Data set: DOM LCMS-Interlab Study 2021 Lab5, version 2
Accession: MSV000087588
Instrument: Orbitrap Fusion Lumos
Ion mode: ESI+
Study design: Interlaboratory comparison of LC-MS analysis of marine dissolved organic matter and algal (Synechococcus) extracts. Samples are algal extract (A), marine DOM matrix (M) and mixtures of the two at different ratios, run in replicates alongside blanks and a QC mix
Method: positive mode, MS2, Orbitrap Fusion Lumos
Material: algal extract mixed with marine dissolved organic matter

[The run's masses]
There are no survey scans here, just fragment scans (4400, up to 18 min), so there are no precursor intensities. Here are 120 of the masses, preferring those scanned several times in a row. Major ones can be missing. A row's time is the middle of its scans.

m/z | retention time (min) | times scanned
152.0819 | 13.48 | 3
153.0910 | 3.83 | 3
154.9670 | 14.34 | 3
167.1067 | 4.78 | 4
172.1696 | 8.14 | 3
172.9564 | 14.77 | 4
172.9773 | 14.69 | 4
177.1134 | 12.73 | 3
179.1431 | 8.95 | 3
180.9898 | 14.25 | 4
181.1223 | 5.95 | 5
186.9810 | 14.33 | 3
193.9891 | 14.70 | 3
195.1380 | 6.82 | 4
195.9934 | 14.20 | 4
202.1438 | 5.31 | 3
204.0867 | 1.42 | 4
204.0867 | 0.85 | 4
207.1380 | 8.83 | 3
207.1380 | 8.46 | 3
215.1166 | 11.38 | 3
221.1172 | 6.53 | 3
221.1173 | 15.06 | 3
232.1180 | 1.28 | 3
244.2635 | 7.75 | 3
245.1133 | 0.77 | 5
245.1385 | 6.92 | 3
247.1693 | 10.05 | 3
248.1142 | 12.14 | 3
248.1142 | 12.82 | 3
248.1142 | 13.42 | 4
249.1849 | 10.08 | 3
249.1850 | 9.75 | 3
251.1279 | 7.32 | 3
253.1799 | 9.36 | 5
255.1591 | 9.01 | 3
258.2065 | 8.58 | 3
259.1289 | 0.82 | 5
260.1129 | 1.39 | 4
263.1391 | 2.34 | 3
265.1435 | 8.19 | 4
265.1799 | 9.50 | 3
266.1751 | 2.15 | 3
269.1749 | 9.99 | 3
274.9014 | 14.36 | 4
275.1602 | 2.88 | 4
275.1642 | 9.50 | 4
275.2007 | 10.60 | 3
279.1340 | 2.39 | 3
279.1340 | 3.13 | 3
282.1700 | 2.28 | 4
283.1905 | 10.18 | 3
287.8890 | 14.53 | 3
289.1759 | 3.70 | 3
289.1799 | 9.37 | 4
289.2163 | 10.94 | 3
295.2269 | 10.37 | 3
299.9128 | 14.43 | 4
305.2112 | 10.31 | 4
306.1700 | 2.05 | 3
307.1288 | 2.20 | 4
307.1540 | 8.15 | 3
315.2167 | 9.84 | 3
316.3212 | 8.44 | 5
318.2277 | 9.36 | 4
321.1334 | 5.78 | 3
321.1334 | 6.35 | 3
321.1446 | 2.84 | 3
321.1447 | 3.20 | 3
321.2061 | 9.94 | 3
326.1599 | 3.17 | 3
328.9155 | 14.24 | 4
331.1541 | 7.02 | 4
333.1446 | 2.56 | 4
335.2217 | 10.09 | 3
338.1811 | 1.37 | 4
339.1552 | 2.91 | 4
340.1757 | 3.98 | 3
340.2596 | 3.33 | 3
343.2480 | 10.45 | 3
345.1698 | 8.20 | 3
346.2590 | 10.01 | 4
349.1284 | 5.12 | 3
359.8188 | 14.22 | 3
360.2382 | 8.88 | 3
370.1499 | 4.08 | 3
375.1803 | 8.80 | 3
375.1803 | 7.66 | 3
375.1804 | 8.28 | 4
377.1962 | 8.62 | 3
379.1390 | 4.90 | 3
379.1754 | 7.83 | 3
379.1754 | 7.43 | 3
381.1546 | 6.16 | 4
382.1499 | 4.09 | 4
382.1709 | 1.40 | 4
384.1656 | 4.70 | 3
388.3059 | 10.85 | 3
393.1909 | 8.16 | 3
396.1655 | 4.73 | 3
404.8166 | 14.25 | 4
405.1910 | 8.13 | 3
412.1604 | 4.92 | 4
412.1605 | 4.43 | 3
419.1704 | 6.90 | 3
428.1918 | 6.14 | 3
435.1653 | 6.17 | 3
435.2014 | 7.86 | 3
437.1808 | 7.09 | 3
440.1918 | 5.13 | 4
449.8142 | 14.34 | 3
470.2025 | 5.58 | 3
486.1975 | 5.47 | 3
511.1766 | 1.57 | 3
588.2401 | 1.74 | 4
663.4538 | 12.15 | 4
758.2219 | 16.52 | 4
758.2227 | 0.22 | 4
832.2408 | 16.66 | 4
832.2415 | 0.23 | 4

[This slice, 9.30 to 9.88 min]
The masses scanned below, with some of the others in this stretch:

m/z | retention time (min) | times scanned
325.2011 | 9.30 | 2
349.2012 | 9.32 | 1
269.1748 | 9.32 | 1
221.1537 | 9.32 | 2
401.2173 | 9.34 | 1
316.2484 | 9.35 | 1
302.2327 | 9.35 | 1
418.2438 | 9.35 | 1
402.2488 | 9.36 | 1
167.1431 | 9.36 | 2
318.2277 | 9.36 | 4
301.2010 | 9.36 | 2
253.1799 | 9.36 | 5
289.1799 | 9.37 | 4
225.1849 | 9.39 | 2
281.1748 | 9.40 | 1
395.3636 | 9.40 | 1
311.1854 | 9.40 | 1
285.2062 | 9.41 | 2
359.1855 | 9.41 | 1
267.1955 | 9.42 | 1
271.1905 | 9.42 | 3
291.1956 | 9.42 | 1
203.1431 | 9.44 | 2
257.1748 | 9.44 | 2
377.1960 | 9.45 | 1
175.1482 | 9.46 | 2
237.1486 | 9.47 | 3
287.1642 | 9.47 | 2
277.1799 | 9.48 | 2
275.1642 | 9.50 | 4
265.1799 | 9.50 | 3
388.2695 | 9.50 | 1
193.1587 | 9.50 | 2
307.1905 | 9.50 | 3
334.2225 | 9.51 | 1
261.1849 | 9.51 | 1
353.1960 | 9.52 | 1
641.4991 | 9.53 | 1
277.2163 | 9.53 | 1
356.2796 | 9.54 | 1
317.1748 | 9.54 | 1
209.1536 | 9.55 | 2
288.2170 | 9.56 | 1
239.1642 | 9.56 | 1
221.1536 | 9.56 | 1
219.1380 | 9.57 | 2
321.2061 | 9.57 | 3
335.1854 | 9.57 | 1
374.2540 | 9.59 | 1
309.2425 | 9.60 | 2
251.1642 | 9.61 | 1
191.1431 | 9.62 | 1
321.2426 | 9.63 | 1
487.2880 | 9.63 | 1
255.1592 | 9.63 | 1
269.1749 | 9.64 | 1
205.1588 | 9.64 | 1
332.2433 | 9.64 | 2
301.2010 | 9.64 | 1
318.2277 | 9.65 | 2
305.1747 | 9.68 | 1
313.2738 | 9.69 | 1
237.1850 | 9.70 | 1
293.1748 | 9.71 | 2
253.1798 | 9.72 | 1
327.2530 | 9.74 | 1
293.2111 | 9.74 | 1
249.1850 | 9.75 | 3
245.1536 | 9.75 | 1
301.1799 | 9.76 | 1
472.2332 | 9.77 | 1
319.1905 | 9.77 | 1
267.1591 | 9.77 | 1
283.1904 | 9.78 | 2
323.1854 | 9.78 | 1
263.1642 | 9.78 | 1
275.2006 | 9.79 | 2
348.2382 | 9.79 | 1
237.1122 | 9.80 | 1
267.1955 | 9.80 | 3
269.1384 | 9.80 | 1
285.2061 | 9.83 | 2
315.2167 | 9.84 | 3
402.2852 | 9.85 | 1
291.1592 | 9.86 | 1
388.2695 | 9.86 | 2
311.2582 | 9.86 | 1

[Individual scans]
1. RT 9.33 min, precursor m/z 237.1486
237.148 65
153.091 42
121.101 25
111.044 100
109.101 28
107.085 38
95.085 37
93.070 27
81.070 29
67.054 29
The ion is C14H21O3+.
Peak formulas, by exact mass:
- m/z 67.054 C5H7+
- m/z 81.070 C6H9+
- m/z 93.070 C7H9+
- m/z 95.085 C7H11+
- m/z 107.085 C8H11+
- m/z 109.101 C8H13+
- m/z 111.044 C6H7O2+
- m/z 121.101 C9H13+
- m/z 153.091 C9H13O2+
- m/z 237.148 precursor

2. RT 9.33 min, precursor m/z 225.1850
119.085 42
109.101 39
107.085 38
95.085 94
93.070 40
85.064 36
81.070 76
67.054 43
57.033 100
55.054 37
The ion is C14H25O2+.
Peak formulas, by exact mass:
- m/z 55.054 C4H7+
- m/z 57.033 C3H5O+
- m/z 67.054 C5H7+
- m/z 81.070 C6H9+
- m/z 85.064 C5H9O+
- m/z 93.070 C7H9+
- m/z 95.085 C7H11+
- m/z 107.085 C8H11+
- m/z 109.101 C8H13+
- m/z 119.085 C9H11+

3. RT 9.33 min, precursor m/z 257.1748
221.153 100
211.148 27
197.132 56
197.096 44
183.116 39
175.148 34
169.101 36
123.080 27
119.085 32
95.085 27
The ion is C14H25O4+.
Peak formulas, by exact mass:
- m/z 95.085 C7H11+
- m/z 119.085 C9H11+
- m/z 123.080 C8H11O+
- m/z 169.101 C13H13+
- m/z 175.148 C13H19+
- m/z 221.153 C14H21O2+

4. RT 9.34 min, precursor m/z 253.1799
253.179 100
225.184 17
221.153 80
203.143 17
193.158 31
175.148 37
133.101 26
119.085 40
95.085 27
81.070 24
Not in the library, but it fragments like Methyl jasmonate (CCC=CCC1C(=O)CCC1CC(=O)OC) offset by +28.0313 = +C2H4. Formula C15H24O3, [M+H]+. The formula is firmer than the structure.
Peak formulas, by exact mass:
- m/z 81.070 C6H9+
- m/z 95.085 C7H11+
- m/z 119.085 C9H11+
- m/z 133.101 C10H13+
- m/z 175.148 C13H19+
- m/z 193.158 C13H21O+
- m/z 203.143 C14H19O+
- m/z 221.153 C14H21O2+
- m/z 253.179 precursor

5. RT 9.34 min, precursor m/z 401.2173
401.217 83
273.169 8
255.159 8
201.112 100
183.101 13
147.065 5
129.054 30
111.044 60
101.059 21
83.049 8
The ion is C20H33O8+.
Peak formulas, by exact mass:
- m/z 83.049 C5H7O+
- m/z 101.059 C5H9O2+
- m/z 111.044 C6H7O2+
- m/z 129.054 C6H9O3+
- m/z 147.065 C6H11O4+
- m/z 183.101 C10H15O3+
- m/z 201.112 C10H17O4+
- m/z 255.159 C14H23O4+
- m/z 273.169 C14H25O5+
- m/z 401.217 precursor

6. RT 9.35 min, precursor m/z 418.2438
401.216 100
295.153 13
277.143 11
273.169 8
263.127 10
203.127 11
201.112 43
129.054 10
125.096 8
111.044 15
Tentatively (AA-BD)2 cylic, O=C1CCCCC(=O)OCCCCOC(=O)CCCCC(=O)OCCCCO1 (C20H32O8, [M+NH4]+).
Peak formulas, by exact mass:
- m/z 111.044 C6H7O2+
- m/z 125.096 C8H13O+
- m/z 129.054 C6H9O3+
- m/z 201.112 C10H17O4+
- m/z 203.127 C10H19O4+
- m/z 273.169 C14H25O5+
- m/z 401.216 C20H33O8+
Ranked candidates for C20H32O8 [M+NH4]+:
- (AA-BD)2 cylic, O=C1CCCCC(=O)OCCCCOC(=O)CCCCC(=O)OCCCCO1 0.64
- something else 0.36

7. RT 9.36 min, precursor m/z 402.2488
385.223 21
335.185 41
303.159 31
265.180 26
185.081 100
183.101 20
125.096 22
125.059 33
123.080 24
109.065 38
Ion C20H36NO7+, likely [M+NH4]+ of C20H32O7; structure open.
Peak formulas, by exact mass:
- m/z 109.065 C7H9O+
- m/z 123.080 C8H11O+
- m/z 125.059 C7H9O2+
- m/z 125.096 C8H13O+
- m/z 183.101 C10H15O3+
- m/z 185.081 C9H13O4+
- m/z 265.180 C16H25O3+
- m/z 303.159 C18H23O4+
- m/z 335.185 C19H27O5+

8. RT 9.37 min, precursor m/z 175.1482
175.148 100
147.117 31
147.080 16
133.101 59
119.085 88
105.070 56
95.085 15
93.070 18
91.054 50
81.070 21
The ion is C13H19+.
Peak formulas, by exact mass:
- m/z 81.070 C6H9+
- m/z 91.054 C7H7+
- m/z 93.070 C7H9+
- m/z 95.085 C7H11+
- m/z 105.070 C8H9+
- m/z 119.085 C9H11+
- m/z 133.101 C10H13+
- m/z 147.117 C11H15+
- m/z 175.148 precursor

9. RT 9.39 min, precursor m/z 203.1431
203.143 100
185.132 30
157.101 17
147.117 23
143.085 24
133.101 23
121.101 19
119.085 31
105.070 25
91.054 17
The ion is C14H19O+.
Peak formulas, by exact mass:
- m/z 91.054 C7H7+
- m/z 105.070 C8H9+
- m/z 119.085 C9H11+
- m/z 121.101 C9H13+
- m/z 133.101 C10H13+
- m/z 143.085 C11H11+
- m/z 147.117 C11H15+
- m/z 157.101 C12H13+
- m/z 185.132 C14H17+
- m/z 203.143 precursor

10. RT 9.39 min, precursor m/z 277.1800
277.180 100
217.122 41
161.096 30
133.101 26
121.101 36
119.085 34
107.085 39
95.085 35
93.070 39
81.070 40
The ion is C17H25O3+.
Peak formulas, by exact mass:
- m/z 81.070 C6H9+
- m/z 93.070 C7H9+
- m/z 95.085 C7H11+
- m/z 107.085 C8H11+
- m/z 119.085 C9H11+
- m/z 121.101 C9H13+
- m/z 133.101 C10H13+
- m/z 161.096 C11H13O+
- m/z 217.122 C14H17O2+
- m/z 277.180 precursor

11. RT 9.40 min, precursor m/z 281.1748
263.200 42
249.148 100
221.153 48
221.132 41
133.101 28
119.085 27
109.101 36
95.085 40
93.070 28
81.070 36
The ion is C16H25O4+.
Peak formulas, by exact mass:
- m/z 81.070 C6H9+
- m/z 93.070 C7H9+
- m/z 95.085 C7H11+
- m/z 109.101 C8H13+
- m/z 119.085 C9H11+
- m/z 133.101 C10H13+
- m/z 221.153 C14H21O2+
- m/z 249.148 C15H21O3+

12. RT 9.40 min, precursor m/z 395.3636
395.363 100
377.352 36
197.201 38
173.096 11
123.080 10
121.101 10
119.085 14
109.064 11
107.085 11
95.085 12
Tentative composition C24H47N2O2+.
Peak formulas, by exact mass:
- m/z 95.085 C7H11+
- m/z 107.085 C8H11+
- m/z 109.064 C7H9O+
- m/z 119.085 C9H11+
- m/z 121.101 C9H13+
- m/z 123.080 C8H11O+
- m/z 173.096 C12H13O+
- m/z 197.201 C12H25N2+
- m/z 377.352 C24H45N2O+
- m/z 395.363 precursor

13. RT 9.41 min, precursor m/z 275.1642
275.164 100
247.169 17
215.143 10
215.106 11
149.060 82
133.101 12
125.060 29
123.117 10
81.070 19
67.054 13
The ion is C17H23O3+.
Peak formulas, by exact mass:
- m/z 67.054 C5H7+
- m/z 81.070 C6H9+
- m/z 123.117 C9H15+
- m/z 125.060 C7H9O2+
- m/z 133.101 C10H13+
- m/z 149.060 C9H9O2+
- m/z 215.106 C14H15O2+
- m/z 215.143 C15H19O+
- m/z 247.169 C16H23O2+
- m/z 275.164 precursor

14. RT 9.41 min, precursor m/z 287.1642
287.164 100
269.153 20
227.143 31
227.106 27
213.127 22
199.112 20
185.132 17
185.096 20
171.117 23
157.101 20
The ion is C18H23O3+.
Peak formulas, by exact mass:
- m/z 157.101 C12H13+
- m/z 171.117 C13H15+
- m/z 185.096 C13H13O+
- m/z 185.132 C14H17+
- m/z 199.112 C14H15O+
- m/z 213.127 C15H17O+
- m/z 227.106 C15H15O2+
- m/z 227.143 C16H19O+
- m/z 269.153 C18H21O2+
- m/z 287.164 precursor

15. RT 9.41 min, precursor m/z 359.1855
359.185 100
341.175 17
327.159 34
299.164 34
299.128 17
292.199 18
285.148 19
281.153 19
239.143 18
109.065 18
The ion is C21H27O5+.
Peak formulas, by exact mass:
- m/z 109.065 C7H9O+
- m/z 239.143 C17H19O+
- m/z 281.153 C19H21O2+
- m/z 285.148 C18H21O3+
- m/z 299.128 C18H19O4+
- m/z 299.164 C19H23O3+
- m/z 327.159 C20H23O4+
- m/z 341.175 C21H25O4+
- m/z 359.185 precursor

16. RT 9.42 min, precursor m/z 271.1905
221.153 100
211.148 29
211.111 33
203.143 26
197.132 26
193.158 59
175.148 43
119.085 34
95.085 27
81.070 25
Ion C15H27O4+, likely [M+H]+ of C15H26O4; structure open.
Peak formulas, by exact mass:
- m/z 81.070 C6H9+
- m/z 95.085 C7H11+
- m/z 119.085 C9H11+
- m/z 175.148 C13H19+
- m/z 193.158 C13H21O+
- m/z 203.143 C14H19O+
- m/z 221.153 C14H21O2+

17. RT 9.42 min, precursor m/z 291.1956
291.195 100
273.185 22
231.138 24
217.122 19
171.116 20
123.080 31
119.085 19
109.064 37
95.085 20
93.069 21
The ion is C18H27O3+.
Peak formulas, by exact mass:
- m/z 93.069 C7H9+
- m/z 95.085 C7H11+
- m/z 109.064 C7H9O+
- m/z 119.085 C9H11+
- m/z 123.080 C8H11O+
- m/z 171.116 C13H15+
- m/z 217.122 C14H17O2+
- m/z 231.138 C15H19O2+
- m/z 273.185 C18H25O2+
- m/z 291.195 precursor

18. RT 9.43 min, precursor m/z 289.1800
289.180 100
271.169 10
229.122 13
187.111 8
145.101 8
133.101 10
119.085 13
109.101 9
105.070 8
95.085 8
The ion is C18H25O3+.
Peak formulas, by exact mass:
- m/z 95.085 C7H11+
- m/z 105.070 C8H9+
- m/z 109.101 C8H13+
- m/z 119.085 C9H11+
- m/z 133.101 C10H13+
- m/z 145.101 C11H13+
- m/z 187.111 C13H15O+
- m/z 229.122 C15H17O2+
- m/z 271.169 C18H23O2+
- m/z 289.180 precursor

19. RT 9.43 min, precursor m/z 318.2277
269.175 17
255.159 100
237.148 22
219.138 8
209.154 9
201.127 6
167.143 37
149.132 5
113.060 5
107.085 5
Ion C16H32NO5+, likely [M+NH4]+ of C16H28O5; structure open.
Peak formulas, by exact mass:
- m/z 107.085 C8H11+
- m/z 113.060 C6H9O2+
- m/z 149.132 C11H17+
- m/z 167.143 C11H19O+
- m/z 201.127 C14H17O+
- m/z 209.154 C13H21O2+
- m/z 219.138 C14H19O2+
- m/z 237.148 C14H21O3+
- m/z 255.159 C14H23O4+
- m/z 269.175 C15H25O4+
Ranked candidates for C16H28O5 [M+NH4]+:
- dimethyl 3-oxotetradecanedioate, COC(=O)CCCCCCCCCCC(=O)CC(=O)OC 0.33
- something else 0.67

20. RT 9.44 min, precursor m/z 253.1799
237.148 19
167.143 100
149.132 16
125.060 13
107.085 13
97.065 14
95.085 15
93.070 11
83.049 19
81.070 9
Elutes with scan 16, and together they fit one molecule, C15H26O4, as [M+H]+ there and [M+H-H2O]+ here. The ion is then C15H25O3+.
Peak formulas, by exact mass:
- m/z 81.070 C6H9+
- m/z 83.049 C5H7O+
- m/z 93.070 C7H9+
- m/z 95.085 C7H11+
- m/z 97.065 C6H9O+
- m/z 107.085 C8H11+
- m/z 125.060 C7H9O2+
- m/z 149.132 C11H17+
- m/z 167.143 C11H19O+
- m/z 237.148 C14H21O3+

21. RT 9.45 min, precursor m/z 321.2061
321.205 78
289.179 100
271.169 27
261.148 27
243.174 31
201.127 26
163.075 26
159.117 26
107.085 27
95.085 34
The ion is C19H29O4+.
Peak formulas, by exact mass:
- m/z 95.085 C7H11+
- m/z 107.085 C8H11+
- m/z 159.117 C12H15+
- m/z 163.075 C10H11O2+
- m/z 201.127 C14H17O+
- m/z 243.174 C17H23O+
- m/z 261.148 C16H21O3+
- m/z 271.169 C18H23O2+
- m/z 289.179 C18H25O3+
- m/z 321.205 precursor

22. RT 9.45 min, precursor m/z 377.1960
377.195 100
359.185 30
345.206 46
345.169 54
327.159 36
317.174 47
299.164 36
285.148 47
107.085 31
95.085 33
The ion is C21H29O6+.
Peak formulas, by exact mass:
- m/z 95.085 C7H11+
- m/z 107.085 C8H11+
- m/z 285.148 C18H21O3+
- m/z 299.164 C19H23O3+
- m/z 317.174 C19H25O4+
- m/z 327.159 C20H23O4+
- m/z 345.169 C20H25O5+
- m/z 359.185 C21H27O5+
- m/z 377.195 precursor

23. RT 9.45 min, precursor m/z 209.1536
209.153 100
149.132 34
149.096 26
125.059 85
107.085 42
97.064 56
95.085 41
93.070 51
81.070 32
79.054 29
The ion is C13H21O2+.
Peak formulas, by exact mass:
- m/z 79.054 C6H7+
- m/z 81.070 C6H9+
- m/z 93.070 C7H9+
- m/z 95.085 C7H11+
- m/z 97.064 C6H9O+
- m/z 107.085 C8H11+
- m/z 125.059 C7H9O2+
- m/z 149.096 C10H13O+
- m/z 149.132 C11H17+
- m/z 209.153 precursor

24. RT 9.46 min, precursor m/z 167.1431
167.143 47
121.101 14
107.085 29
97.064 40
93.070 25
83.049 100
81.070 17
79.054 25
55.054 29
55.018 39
The ion is C11H19O+.
Peak formulas, by exact mass:
- m/z 55.018 C3H3O+
- m/z 55.054 C4H7+
- m/z 79.054 C6H7+
- m/z 81.070 C6H9+
- m/z 83.049 C5H7O+
- m/z 93.070 C7H9+
- m/z 97.064 C6H9O+
- m/z 107.085 C8H11+
- m/z 121.101 C9H13+
- m/z 167.143 precursor

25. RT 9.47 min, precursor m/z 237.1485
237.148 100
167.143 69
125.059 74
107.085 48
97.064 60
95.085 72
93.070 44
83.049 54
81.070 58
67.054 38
The ion is C14H21O3+. May be an in-source fragment.
Peak formulas, by exact mass:
- m/z 67.054 C5H7+
- m/z 81.070 C6H9+
- m/z 83.049 C5H7O+
- m/z 93.070 C7H9+
- m/z 95.085 C7H11+
- m/z 97.064 C6H9O+
- m/z 107.085 C8H11+
- m/z 125.059 C7H9O2+
- m/z 167.143 C11H19O+
- m/z 237.148 precursor

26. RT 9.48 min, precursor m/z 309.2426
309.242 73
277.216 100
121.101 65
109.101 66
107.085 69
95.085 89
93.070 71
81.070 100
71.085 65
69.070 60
The ion is C19H33O3+.
Peak formulas, by exact mass:
- m/z 69.070 C5H9+
- m/z 71.085 C5H11+
- m/z 81.070 C6H9+
- m/z 93.070 C7H9+
- m/z 95.085 C7H11+
- m/z 107.085 C8H11+
- m/z 109.101 C8H13+
- m/z 121.101 C9H13+
- m/z 277.216 C18H29O2+
- m/z 309.242 precursor

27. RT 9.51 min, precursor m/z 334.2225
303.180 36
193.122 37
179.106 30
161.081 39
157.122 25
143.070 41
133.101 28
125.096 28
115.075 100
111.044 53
Ion C16H32NO6+, likely [M+NH4]+ of C16H28O6; structure open.
Peak formulas, by exact mass:
- m/z 111.044 C6H7O2+
- m/z 115.075 C6H11O2+
- m/z 125.096 C8H13O+
- m/z 133.101 C10H13+
- m/z 143.070 C7H11O3+
- m/z 157.122 C9H17O2+
- m/z 161.081 C7H13O4+
- m/z 179.106 C11H15O2+
- m/z 303.180 C15H27O6+

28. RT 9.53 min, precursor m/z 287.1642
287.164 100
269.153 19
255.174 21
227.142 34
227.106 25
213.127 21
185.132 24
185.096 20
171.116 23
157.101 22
The ion is C18H23O3+.
Peak formulas, by exact mass:
- m/z 157.101 C12H13+
- m/z 171.116 C13H15+
- m/z 185.096 C13H13O+
- m/z 185.132 C14H17+
- m/z 213.127 C15H17O+
- m/z 227.106 C15H15O2+
- m/z 227.142 C16H19O+
- m/z 269.153 C18H21O2+
- m/z 287.164 precursor

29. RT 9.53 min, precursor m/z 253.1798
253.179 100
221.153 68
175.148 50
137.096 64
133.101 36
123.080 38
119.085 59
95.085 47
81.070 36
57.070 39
Elutes with scan 16, and together they fit one molecule, C15H26O4, as [M+H]+ there and [M+H-H2O]+ here. The ion is then C15H25O3+.
Peak formulas, by exact mass:
- m/z 57.070 C4H9+
- m/z 81.070 C6H9+
- m/z 95.085 C7H11+
- m/z 119.085 C9H11+
- m/z 123.080 C8H11O+
- m/z 133.101 C10H13+
- m/z 137.096 C9H13O+
- m/z 175.148 C13H19+
- m/z 221.153 C14H21O2+
- m/z 253.179 precursor

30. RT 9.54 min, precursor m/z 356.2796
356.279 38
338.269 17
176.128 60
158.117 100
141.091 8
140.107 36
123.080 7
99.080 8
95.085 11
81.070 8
The ion is C20H38NO4+.
Peak formulas, by exact mass:
- m/z 81.070 C6H9+
- m/z 95.085 C7H11+
- m/z 99.080 C6H11O+
- m/z 123.080 C8H11O+
- m/z 140.107 C8H14NO+
- m/z 141.091 C8H13O2+
- m/z 158.117 C8H16NO2+
- m/z 176.128 C8H18NO3+
- m/z 338.269 C20H36NO3+
- m/z 356.279 precursor

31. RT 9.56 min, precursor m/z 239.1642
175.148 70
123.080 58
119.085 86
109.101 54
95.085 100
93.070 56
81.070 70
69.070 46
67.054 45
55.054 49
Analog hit: FA 13:1;O2 | [M+H-H2O]+ | delta +12.0000 | +C. That gives C14H23O3+. The scaffold is a hypothesis.
Peak formulas, by exact mass:
- m/z 55.054 C4H7+
- m/z 67.054 C5H7+
- m/z 69.070 C5H9+
- m/z 81.070 C6H9+
- m/z 93.070 C7H9+
- m/z 95.085 C7H11+
- m/z 109.101 C8H13+
- m/z 119.085 C9H11+
- m/z 123.080 C8H11O+
- m/z 175.148 C13H19+

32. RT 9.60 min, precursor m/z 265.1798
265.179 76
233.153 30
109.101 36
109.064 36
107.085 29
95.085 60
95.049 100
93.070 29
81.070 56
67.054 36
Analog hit: FA 18:3;O2 | [M+H-H2O]+ | delta -28.0313 | -C2H4. Ion formula C16H25O3+. The link is tentative.
Peak formulas, by exact mass:
- m/z 67.054 C5H7+
- m/z 81.070 C6H9+
- m/z 93.070 C7H9+
- m/z 95.049 C6H7O+
- m/z 95.085 C7H11+
- m/z 107.085 C8H11+
- m/z 109.064 C7H9O+
- m/z 109.101 C8H13+
- m/z 265.179 precursor

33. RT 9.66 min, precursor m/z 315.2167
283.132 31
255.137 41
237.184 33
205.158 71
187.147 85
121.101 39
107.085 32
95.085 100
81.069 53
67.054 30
Ion C17H31O5+, likely [M+H]+ of C17H30O5; structure open.
Peak formulas, by exact mass:
- m/z 67.054 C5H7+
- m/z 81.069 C6H9+
- m/z 95.085 C7H11+
- m/z 107.085 C8H11+
- m/z 121.101 C9H13+
- m/z 187.147 C14H19+
- m/z 205.158 C14H21O+
- m/z 237.184 C15H25O2+

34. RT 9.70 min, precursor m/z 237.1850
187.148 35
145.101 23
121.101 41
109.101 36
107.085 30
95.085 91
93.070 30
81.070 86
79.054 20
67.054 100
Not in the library, but it fragments like FA 18:3 methyl ester offset by -56.0626 = -C4H8. Formula C15H24O2, [M+H]+. Likely change: C4H8 fewer (shorter chain). The scaffold is a hypothesis.
Peak formulas, by exact mass:
- m/z 67.054 C5H7+
- m/z 79.054 C6H7+
- m/z 81.070 C6H9+
- m/z 93.070 C7H9+
- m/z 95.085 C7H11+
- m/z 107.085 C8H11+
- m/z 109.101 C8H13+
- m/z 121.101 C9H13+
- m/z 187.148 C14H19+

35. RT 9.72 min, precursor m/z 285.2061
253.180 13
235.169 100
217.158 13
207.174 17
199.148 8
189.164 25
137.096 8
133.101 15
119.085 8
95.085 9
Ion C16H29O4+, likely [M+H]+ of C16H28O4; structure open.
Peak formulas, by exact mass:
- m/z 95.085 C7H11+
- m/z 119.085 C9H11+
- m/z 133.101 C10H13+
- m/z 137.096 C9H13O+
- m/z 189.164 C14H21+
- m/z 199.148 C15H19+
- m/z 207.174 C14H23O+
- m/z 217.158 C15H21O+
- m/z 235.169 C15H23O2+
- m/z 253.180 C15H25O3+

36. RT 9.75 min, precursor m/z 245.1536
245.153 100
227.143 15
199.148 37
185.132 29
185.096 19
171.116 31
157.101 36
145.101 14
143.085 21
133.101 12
The ion is C16H21O2+.
Peak formulas, by exact mass:
- m/z 133.101 C10H13+
- m/z 143.085 C11H11+
- m/z 145.101 C11H13+
- m/z 157.101 C12H13+
- m/z 171.116 C13H15+
- m/z 185.096 C13H13O+
- m/z 185.132 C14H17+
- m/z 199.148 C15H19+
- m/z 227.143 C16H19O+
- m/z 245.153 precursor

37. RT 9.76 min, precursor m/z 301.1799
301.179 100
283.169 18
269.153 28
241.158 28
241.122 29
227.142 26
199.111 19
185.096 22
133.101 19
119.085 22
The ion is C19H25O3+.
Peak formulas, by exact mass:
- m/z 119.085 C9H11+
- m/z 133.101 C10H13+
- m/z 185.096 C13H13O+
- m/z 199.111 C14H15O+
- m/z 227.142 C16H19O+
- m/z 241.122 C16H17O2+
- m/z 241.158 C17H21O+
- m/z 269.153 C18H21O2+
- m/z 283.169 C19H23O2+
- m/z 301.179 precursor

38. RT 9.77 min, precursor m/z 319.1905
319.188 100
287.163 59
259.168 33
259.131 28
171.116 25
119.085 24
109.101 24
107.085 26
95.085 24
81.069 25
The ion is C19H27O4+.
Peak formulas, by exact mass:
- m/z 81.069 C6H9+
- m/z 95.085 C7H11+
- m/z 107.085 C8H11+
- m/z 109.101 C8H13+
- m/z 119.085 C9H11+
- m/z 171.116 C13H15+
- m/z 259.131 C16H19O3+
- m/z 259.168 C17H23O2+
- m/z 319.188 precursor

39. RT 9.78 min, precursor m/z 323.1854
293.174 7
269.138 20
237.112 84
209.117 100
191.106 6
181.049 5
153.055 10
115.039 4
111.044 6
Tentative composition C18H27O5+.
Peak formulas, by exact mass:
- m/z 111.044 C6H7O2+
- m/z 153.055 C8H9O3+
- m/z 181.049 C9H9O4+
- m/z 191.106 C12H15O2+
- m/z 209.117 C12H17O3+
- m/z 237.112 C13H17O4+
- m/z 269.138 C14H21O5+
- m/z 293.174 C17H25O4+

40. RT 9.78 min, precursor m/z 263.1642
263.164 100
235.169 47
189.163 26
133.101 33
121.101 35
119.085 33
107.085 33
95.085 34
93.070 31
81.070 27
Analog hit: Walleminone | C=C1CC(O)C(O)C(C)C(=O)CC2C1CC2(C)C | [M+H-H2O]+ | delta +27.9949 | +CO. That gives C16H23O3+. The formula is firmer than the structure.
Peak formulas, by exact mass:
- m/z 81.070 C6H9+
- m/z 93.070 C7H9+
- m/z 95.085 C7H11+
- m/z 107.085 C8H11+
- m/z 119.085 C9H11+
- m/z 121.101 C9H13+
- m/z 133.101 C10H13+
- m/z 189.163 C14H21+
- m/z 235.169 C15H23O2+
- m/z 263.164 precursor

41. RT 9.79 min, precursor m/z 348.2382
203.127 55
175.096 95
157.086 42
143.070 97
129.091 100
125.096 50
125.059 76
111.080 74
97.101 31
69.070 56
Ion C17H34NO6+, likely [M+NH4]+ of C17H30O6; structure open.
Peak formulas, by exact mass:
- m/z 69.070 C5H9+
- m/z 97.101 C7H13+
- m/z 111.080 C7H11O+
- m/z 125.059 C7H9O2+
- m/z 125.096 C8H13O+
- m/z 129.091 C7H13O2+
- m/z 143.070 C7H11O3+
- m/z 157.086 C8H13O3+
- m/z 175.096 C8H15O4+
- m/z 203.127 C10H19O4+

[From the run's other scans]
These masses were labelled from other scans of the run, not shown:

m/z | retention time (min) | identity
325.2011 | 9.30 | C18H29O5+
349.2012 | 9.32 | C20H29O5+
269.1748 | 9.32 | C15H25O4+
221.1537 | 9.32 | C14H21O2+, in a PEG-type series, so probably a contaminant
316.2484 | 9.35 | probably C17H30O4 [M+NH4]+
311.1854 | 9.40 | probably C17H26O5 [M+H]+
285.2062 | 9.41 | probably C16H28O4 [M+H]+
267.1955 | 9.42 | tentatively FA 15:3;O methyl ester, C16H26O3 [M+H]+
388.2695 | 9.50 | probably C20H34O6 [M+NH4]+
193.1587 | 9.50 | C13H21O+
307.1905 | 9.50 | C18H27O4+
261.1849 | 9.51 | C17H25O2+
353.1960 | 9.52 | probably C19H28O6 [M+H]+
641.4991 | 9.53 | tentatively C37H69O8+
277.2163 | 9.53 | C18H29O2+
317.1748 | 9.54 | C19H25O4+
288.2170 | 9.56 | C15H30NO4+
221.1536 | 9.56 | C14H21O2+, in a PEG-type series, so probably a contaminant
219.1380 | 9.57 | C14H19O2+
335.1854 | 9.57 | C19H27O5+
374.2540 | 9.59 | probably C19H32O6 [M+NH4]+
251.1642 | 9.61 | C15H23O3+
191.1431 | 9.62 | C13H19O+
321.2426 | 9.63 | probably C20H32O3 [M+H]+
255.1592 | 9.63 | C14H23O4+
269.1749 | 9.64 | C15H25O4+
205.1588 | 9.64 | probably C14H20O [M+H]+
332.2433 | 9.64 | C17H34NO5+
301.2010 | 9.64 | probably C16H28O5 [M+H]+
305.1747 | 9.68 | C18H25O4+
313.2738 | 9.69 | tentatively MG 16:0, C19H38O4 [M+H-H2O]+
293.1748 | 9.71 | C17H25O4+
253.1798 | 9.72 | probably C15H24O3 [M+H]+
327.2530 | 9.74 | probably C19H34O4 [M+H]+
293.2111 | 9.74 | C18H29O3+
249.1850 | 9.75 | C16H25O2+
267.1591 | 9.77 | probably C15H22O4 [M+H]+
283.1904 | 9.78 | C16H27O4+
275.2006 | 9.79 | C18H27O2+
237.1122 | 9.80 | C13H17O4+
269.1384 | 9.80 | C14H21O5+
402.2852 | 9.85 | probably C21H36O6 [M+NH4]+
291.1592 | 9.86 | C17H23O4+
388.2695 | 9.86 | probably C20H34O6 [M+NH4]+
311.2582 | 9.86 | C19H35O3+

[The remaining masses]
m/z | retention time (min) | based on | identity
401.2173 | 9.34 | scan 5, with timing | probably [M+H]+ of the molecule that gives 418.2438 (tentatively (AA-BD)2 cylic), usually a lab contaminant
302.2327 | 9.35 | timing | probably [M+NH4]+ of the molecule that gives 285.2062 (C16H28O4)
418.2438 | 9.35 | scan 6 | tentatively (AA-BD)2 cylic, C20H32O8 [M+NH4]+, usually a lab contaminant
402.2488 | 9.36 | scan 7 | probably C20H32O7 [M+NH4]+
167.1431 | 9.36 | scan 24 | C11H19O+
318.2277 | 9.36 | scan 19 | probably C16H28O5 [M+NH4]+
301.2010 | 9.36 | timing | probably [M+H]+ of the molecule that gives 318.2277 (C16H28O5)
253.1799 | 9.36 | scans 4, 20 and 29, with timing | probably [M+H-H2O]+ of the molecule that gives 271.1905 (C15H26O4)
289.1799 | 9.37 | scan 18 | C18H25O3+
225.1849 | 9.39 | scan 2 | C14H25O2+
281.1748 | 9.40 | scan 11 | C16H25O4+
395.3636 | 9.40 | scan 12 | tentatively C24H47N2O2+
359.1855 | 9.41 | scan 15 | C21H27O5+
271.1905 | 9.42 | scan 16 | probably C15H26O4 [M+H]+
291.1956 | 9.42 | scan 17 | C18H27O3+
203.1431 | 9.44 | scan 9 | C14H19O+
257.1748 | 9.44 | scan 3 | C14H25O4+
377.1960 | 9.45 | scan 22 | C21H29O6+
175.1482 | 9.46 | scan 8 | C13H19+
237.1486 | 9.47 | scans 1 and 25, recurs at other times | C14H21O3+ (perhaps background, or a peak's tail)
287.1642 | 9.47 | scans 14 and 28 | C18H23O3+
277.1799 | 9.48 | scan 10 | C17H25O3+
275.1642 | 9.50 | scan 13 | C17H23O3+
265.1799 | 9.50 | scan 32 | C16H25O3+, in a PEG-type series, so probably a contaminant
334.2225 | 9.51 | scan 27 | probably C16H28O6 [M+NH4]+
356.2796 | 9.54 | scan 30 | C20H38NO4+
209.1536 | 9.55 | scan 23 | C13H21O2+
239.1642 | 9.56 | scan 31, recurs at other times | C14H23O3+ (perhaps background, or a peak's tail)
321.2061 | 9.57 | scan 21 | C19H29O4+
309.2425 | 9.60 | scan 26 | C19H33O3+
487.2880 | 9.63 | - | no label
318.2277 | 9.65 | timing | probably [M+NH4]+ of the molecule that gives 301.2010 (C16H28O5)
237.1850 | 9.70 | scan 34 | probably C15H24O2 [M+H]+
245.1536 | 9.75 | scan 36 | C16H21O2+
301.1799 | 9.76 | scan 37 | C19H25O3+
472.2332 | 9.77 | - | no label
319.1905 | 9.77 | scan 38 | C19H27O4+
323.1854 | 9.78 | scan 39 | tentatively C18H27O5+
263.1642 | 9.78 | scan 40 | C16H23O3+
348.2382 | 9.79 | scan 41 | probably C17H30O6 [M+NH4]+
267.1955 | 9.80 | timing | probably [M+H-H2O]+ of the molecule that gives 285.2061 (C16H28O4)
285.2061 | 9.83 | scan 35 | probably C16H28O4 [M+H]+
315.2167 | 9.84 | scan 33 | probably C17H30O5 [M+H]+

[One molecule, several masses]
- At 9.35 min, 2 masses probably come from one molecule, tentatively (AA-BD)2 cylic (C20H32O8), usually a lab contaminant: 418.2438 [M+NH4]+ and 401.2173 [M+H]+.
- At 9.36 min, 2 masses probably come from one molecule, C16H28O5: 318.2277 [M+NH4]+ and 301.2010 [M+H]+.
- At 9.41 min, 2 masses probably come from one molecule, C16H28O4: 285.2062 [M+H]+ and 302.2327 [M+NH4]+.
- At 9.42 min, 2 masses probably come from one molecule, C15H26O4: 271.1905 [M+H]+ and 253.1799 [M+H-H2O]+.
- At 9.64 min, 2 masses probably come from one molecule, C16H28O5: 301.2010 [M+H]+ and 318.2277 [M+NH4]+.
- At 9.83 min, 2 masses probably come from one molecule, C16H28O4: 285.2061 [M+H]+ and 267.1955 [M+H-H2O]+.